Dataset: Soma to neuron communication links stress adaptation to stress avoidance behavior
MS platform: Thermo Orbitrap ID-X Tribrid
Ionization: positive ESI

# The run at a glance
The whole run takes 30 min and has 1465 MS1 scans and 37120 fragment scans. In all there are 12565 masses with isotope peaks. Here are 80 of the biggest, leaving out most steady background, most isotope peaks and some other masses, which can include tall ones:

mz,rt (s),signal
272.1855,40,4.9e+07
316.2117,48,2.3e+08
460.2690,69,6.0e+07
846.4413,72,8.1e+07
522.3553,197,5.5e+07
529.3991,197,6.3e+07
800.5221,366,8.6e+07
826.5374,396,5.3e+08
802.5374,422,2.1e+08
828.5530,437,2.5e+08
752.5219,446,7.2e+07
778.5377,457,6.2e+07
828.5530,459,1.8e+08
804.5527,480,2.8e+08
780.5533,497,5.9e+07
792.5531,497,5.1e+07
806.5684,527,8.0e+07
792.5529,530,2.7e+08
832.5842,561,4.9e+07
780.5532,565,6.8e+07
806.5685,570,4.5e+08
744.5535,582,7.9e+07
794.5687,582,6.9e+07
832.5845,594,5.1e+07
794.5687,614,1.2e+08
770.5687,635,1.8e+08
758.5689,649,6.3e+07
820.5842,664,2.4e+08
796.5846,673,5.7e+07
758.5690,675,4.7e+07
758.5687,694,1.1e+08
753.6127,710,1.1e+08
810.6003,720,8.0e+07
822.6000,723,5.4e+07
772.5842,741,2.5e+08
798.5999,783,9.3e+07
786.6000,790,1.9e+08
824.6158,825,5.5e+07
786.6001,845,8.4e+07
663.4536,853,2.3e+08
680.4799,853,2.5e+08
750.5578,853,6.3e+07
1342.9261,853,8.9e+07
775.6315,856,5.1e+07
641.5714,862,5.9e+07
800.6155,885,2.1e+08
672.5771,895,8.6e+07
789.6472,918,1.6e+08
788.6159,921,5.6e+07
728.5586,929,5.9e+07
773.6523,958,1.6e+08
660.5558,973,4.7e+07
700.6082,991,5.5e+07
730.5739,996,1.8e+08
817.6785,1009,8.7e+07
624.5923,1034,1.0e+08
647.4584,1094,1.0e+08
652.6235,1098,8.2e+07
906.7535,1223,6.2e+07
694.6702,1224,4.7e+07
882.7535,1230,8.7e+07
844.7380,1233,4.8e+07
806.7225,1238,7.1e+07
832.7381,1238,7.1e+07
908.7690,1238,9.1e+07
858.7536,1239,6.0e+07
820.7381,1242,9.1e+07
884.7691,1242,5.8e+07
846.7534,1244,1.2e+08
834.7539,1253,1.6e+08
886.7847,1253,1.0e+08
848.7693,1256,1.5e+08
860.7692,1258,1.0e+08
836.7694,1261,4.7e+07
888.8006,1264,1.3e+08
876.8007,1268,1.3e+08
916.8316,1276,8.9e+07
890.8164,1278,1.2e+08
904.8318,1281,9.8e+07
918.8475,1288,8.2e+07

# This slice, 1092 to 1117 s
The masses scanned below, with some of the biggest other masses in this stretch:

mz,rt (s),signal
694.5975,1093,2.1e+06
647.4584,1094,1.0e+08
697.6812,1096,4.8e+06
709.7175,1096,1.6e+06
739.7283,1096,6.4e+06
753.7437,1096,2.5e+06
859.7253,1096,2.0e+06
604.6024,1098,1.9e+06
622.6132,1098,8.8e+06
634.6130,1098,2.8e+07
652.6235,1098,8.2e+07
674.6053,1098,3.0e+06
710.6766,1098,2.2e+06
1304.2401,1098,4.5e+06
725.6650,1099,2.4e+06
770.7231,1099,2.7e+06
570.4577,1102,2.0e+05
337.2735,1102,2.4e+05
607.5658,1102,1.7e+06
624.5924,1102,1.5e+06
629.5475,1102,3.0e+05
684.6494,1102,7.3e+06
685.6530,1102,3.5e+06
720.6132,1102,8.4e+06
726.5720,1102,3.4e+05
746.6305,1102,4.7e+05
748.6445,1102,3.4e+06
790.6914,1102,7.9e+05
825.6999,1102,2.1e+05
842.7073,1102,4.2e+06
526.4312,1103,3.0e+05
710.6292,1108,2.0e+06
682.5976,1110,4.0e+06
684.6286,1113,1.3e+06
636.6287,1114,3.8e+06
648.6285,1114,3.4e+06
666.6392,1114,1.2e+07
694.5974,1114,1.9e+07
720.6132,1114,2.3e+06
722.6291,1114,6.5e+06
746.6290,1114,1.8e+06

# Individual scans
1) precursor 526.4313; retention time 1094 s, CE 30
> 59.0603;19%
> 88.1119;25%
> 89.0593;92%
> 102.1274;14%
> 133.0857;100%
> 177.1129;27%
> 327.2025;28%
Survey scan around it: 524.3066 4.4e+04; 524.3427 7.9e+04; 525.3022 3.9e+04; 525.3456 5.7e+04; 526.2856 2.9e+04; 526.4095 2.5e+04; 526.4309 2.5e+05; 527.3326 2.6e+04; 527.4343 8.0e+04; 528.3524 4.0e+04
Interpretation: Composition C27H60NO8+; not identified further. Likely class: Organooxygen compounds.

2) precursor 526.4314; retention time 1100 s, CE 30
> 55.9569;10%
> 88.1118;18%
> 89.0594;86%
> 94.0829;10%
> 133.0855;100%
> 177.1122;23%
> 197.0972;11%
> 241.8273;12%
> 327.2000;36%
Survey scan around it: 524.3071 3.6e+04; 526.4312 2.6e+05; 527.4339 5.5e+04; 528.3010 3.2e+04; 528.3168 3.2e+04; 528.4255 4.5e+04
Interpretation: C27H60NO8+; most likely C27H56O8 as [M+NH4]+. No structure assigned. Likely class: Organooxygen compounds.
Possible structures for C27H56O8 [M+NH4]+ (probability): CCCCCCCCCCCCCOCCOCCOCCOCCOCCOCCOCCO: 0.19 | CCCCCCCCCCCC(C)OCCOCCOCCOCCOCCOCCOCCO (in silico): 0.10 | none of these: 0.71
Annotated peaks: 327.2000 = C14H31O8+

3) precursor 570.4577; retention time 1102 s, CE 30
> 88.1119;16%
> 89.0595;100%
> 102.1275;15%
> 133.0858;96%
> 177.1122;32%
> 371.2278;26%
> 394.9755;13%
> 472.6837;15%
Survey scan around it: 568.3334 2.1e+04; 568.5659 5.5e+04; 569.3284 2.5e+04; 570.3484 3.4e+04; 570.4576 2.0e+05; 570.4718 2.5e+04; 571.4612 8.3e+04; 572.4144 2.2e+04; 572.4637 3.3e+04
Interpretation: C29H64NO9+; most likely C29H60O9 as [M+NH4]+. No structure assigned. Likely class: Organooxygen compounds.
Possible structures for C29H60O9 [M+NH4]+ (probability): CCCCCCCCCCCC(C)OCCOCCOCCOCCOCCOCCOCCOCCO: 0.26 | CCCCCCCCCCCCCOCCOCCOCCOCCOCCOCCOCCOCCO: 0.14 | CCCCCCCCCCC(CC)OCCOCCOCCOCCOCCOCCOCCOCCO (in silico): 0.04 | CCCCCCC(CCCCCC)OCCOCCOCCOCCOCCOCCOCCOCCO (in silico): 0.03 | none of these: 0.53
Annotated peaks: 371.2278 = C16H35O9+ | 177.1122 = C8H17O4+ | 133.0858 = C6H13O3+ | 89.0595 = C4H9O2+

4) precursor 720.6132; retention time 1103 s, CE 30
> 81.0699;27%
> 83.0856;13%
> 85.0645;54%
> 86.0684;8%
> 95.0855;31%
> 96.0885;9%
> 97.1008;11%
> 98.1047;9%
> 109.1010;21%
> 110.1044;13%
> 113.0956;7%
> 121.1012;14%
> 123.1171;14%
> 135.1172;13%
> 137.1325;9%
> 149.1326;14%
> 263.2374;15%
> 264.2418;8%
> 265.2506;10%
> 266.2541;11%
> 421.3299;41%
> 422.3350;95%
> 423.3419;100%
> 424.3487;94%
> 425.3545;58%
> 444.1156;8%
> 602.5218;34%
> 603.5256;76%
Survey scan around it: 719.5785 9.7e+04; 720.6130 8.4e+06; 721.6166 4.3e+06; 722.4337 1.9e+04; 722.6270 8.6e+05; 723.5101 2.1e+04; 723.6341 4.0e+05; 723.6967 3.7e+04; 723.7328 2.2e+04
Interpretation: Ion formula probably C44H82NO6+.

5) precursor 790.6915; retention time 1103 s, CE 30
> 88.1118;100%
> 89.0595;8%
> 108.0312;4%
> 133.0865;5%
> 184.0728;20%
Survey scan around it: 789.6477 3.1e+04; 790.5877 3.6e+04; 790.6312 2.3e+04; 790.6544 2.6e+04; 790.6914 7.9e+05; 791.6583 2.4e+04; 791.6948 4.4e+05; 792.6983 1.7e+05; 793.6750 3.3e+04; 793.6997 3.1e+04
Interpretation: Ion formula probably C49H92NO6+. Likely class: Glycerolipids.

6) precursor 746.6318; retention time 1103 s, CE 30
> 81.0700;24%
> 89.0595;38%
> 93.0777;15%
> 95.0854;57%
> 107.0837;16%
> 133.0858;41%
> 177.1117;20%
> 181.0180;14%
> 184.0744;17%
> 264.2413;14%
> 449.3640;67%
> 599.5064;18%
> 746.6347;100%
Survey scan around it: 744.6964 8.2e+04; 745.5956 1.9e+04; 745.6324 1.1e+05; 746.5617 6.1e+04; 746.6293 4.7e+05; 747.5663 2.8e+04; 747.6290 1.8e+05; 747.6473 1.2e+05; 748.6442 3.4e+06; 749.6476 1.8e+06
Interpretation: By mass alone: 133.0858 C6H13O3+, 95.0854 C7H11+, 89.0595 C4H9O2+, 81.0700 C6H9+. Commonly read as 133.0858 (polyethylene glycol unit), 89.0595 (polyethylene glycol unit), though other structures fit.

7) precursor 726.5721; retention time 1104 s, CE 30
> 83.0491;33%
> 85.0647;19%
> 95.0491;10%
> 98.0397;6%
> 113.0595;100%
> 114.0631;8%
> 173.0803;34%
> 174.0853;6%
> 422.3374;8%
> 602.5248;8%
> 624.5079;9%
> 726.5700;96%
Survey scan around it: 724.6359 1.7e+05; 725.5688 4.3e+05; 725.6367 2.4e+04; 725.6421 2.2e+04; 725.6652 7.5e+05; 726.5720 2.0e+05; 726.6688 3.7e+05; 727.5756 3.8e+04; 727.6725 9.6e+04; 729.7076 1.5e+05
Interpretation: By mass alone: 173.0803 C8H13O4+, 113.0595 C6H9O2+, 95.0491 C6H7O+, 85.0647 C5H9O+, 83.0491 C5H7O+. The spectrum may be mixed.

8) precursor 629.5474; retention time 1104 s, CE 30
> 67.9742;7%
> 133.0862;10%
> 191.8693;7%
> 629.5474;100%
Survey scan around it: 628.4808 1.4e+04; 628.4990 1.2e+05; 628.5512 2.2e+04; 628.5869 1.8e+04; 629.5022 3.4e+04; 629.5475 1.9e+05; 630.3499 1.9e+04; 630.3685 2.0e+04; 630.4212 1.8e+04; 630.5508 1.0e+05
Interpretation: Composition C39H74NaO4+; not identified further. Another ion of the same compound would help confirm this.

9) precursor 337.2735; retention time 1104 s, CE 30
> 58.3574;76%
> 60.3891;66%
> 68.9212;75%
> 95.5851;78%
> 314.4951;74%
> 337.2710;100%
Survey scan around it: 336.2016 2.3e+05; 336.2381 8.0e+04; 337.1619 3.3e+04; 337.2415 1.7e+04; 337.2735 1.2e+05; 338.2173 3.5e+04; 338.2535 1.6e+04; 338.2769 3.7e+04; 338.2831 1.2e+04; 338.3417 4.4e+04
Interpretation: Composition C21H37O3+; not identified further. Possibly formed in the source. Much of the strong signal is not assigned to this ion.

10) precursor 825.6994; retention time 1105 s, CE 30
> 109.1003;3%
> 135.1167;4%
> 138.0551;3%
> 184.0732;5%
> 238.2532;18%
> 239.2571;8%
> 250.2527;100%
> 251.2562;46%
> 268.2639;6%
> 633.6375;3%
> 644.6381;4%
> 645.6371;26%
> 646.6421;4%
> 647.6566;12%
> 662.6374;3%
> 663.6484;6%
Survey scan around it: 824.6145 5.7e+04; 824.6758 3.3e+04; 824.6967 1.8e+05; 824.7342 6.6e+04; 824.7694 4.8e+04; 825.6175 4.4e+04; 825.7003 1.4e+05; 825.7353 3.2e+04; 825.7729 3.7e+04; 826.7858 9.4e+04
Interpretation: Lipid HexCer 43:2;O2 (C49H93NO8, [M+H]+); chains and positions are not fixed. What was isolated is the M+1 isotope of that ion.

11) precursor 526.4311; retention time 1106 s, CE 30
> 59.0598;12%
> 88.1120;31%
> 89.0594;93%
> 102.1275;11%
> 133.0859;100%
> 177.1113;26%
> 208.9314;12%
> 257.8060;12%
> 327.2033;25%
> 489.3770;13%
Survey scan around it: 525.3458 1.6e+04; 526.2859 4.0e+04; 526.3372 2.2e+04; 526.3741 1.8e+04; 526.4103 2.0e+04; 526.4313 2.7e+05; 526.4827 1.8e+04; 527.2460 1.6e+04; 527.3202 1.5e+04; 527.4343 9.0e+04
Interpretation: Composition C27H60NO8+; not identified further.

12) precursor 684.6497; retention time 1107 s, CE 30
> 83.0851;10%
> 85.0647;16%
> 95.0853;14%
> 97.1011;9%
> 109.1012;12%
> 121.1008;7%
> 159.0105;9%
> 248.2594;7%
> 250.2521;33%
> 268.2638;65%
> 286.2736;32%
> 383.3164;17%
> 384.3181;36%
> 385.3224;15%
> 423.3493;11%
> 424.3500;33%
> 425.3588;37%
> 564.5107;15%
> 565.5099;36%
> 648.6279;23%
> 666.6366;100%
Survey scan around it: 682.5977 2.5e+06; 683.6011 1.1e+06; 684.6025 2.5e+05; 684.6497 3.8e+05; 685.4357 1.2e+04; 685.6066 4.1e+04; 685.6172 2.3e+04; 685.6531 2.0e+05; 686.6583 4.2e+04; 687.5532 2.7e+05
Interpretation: Lipid Cer 42:0;O4 (C42H85NO5, [M+H]+); chains and positions are not fixed.
Annotated peaks: 666.6366 = C42H84NO4+ loss of H2O | 648.6279 = C42H82NO3+ loss of 2 H2O | 286.2736 = C17H36NO2+ | 268.2638 = C17H34NO+ | 250.2521 = C17H32N+ | 121.1008 = C9H13+ | 109.1012 = C8H13+ | 97.1011 = C7H13+ | 95.0853 = C7H11+ | 85.0647 = C5H9O+ | 83.0851 = C6H11+

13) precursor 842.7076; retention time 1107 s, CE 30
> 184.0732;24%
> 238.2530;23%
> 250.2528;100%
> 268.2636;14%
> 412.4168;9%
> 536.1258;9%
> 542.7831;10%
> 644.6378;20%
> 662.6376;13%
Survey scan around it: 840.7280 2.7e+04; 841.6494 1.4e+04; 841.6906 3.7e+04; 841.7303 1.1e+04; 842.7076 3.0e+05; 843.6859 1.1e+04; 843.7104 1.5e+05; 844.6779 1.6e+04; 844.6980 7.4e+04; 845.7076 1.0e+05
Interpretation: Lipid HexCer 43:1;O3 (C49H95NO9, [M+H]+); chains and positions are not fixed.
Annotated peaks: 268.2636 = C17H34NO+ | 250.2528 = C17H32N+ | 238.2530 = C16H32N+

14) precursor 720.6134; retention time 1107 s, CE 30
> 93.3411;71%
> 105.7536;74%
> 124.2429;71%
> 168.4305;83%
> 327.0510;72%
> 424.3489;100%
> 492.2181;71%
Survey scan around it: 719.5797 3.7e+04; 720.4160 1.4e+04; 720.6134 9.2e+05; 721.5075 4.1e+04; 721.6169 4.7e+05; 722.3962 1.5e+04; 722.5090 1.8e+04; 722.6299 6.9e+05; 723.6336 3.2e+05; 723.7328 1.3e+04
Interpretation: Composition C44H82NO6+; not identified further. This scan alone may not settle the call. Much of the strong signal is not assigned to this ion.

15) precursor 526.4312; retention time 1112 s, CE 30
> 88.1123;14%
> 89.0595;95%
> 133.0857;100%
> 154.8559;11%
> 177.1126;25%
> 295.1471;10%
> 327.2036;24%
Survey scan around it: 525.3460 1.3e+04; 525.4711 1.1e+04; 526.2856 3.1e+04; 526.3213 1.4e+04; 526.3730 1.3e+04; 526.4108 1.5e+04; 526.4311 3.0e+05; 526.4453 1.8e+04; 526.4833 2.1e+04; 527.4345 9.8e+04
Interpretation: C27H60NO8+; most likely C27H56O8 as [M+NH4]+. No structure assigned. Likely class: Organooxygen compounds.
Possible structures for C27H56O8 [M+NH4]+ (probability): CCCCCCCCCCCCCOCCOCCOCCOCCOCCOCCOCCO: 0.19 | CCCCCCCCCCCC(C)OCCOCCOCCOCCOCCOCCOCCO (in silico): 0.10 | none of these: 0.71

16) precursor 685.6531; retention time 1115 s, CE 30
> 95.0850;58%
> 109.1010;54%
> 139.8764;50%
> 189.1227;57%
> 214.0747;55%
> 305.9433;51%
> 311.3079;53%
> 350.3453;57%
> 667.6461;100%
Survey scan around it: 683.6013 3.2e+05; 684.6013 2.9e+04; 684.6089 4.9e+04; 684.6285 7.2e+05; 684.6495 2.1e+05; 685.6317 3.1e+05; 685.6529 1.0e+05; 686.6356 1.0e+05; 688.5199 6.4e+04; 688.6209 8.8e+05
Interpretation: Ion formula probably C42H86NO5+. What was isolated is the M+1 isotope of that ion. The spectrum may be mixed.

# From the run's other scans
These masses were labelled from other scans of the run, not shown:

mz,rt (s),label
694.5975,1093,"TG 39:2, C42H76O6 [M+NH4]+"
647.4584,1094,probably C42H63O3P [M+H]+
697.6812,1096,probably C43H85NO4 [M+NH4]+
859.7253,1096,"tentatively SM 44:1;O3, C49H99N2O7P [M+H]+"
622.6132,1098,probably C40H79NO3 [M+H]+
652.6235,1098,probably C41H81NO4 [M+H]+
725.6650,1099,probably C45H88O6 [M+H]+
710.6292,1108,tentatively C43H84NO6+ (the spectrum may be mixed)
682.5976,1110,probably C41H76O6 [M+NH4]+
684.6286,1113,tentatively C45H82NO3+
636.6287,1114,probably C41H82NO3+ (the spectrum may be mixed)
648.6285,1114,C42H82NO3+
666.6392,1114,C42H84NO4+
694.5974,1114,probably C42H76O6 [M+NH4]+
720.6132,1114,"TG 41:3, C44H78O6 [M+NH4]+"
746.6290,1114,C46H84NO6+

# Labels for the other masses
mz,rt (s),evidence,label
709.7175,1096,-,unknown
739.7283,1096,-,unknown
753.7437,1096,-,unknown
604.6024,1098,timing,probably [M+H-H2O]+ of the molecule that gives 622.6132 (C40H79NO3)
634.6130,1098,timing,probably [M+H-H2O]+ of the molecule that gives 652.6235 (C41H81NO4)
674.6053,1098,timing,probably [M+Na]+ of the molecule that gives 652.6235 (C41H81NO4)
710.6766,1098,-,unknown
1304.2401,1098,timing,probably [2M+H]+ of the molecule that gives 652.6235 (C41H81NO4)
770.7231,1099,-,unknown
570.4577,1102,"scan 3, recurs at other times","probably C29H60O9 [M+NH4]+ (perhaps background, or a peak's tail)"
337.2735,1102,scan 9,probably C21H37O3+ (the spectrum may be mixed)
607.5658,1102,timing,probably [M+H]+ of the molecule that gives 629.5475 (C39H74O4)
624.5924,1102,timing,probably [M+NH4]+ of the molecule that gives 629.5475 (C39H74O4)
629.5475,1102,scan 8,"probably C39H74NaO4+, which with 607.5658 and 624.5924 fits [M+Na]+ of C39H74O4"
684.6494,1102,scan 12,"Cer 42:0;O4, C42H85NO5 [M+H]+"
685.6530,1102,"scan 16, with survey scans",probably an isotope peak of 684.6494
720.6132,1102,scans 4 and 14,tentatively C44H82NO6+
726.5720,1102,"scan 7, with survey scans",probably an isotope peak of 725.5686
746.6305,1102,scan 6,unknown
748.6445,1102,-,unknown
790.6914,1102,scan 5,tentatively C49H92NO6+
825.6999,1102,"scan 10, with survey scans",probably an isotope peak of 824.6974
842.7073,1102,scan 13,"HexCer 43:1;O3, C49H95NO9 [M+H]+"
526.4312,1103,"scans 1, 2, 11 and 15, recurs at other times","probably C27H56O8 [M+NH4]+ (perhaps background, or a peak's tail)"
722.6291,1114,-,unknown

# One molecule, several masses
- At 1098 s, 4 masses probably come from one molecule, C41H81NO4: 652.6235 [M+H]+, 674.6053 [M+Na]+, 634.6130 [M+H-H2O]+ and 1304.2401 [2M+H]+.
- At 1098 s, 2 masses probably come from one molecule, C40H79NO3: 622.6132 [M+H]+ and 604.6024 [M+H-H2O]+.
- At 1102 s, 3 masses probably come from one molecule, C39H74O4: 629.5475 [M+Na]+, 607.5658 [M+H]+ and 624.5924 [M+NH4]+.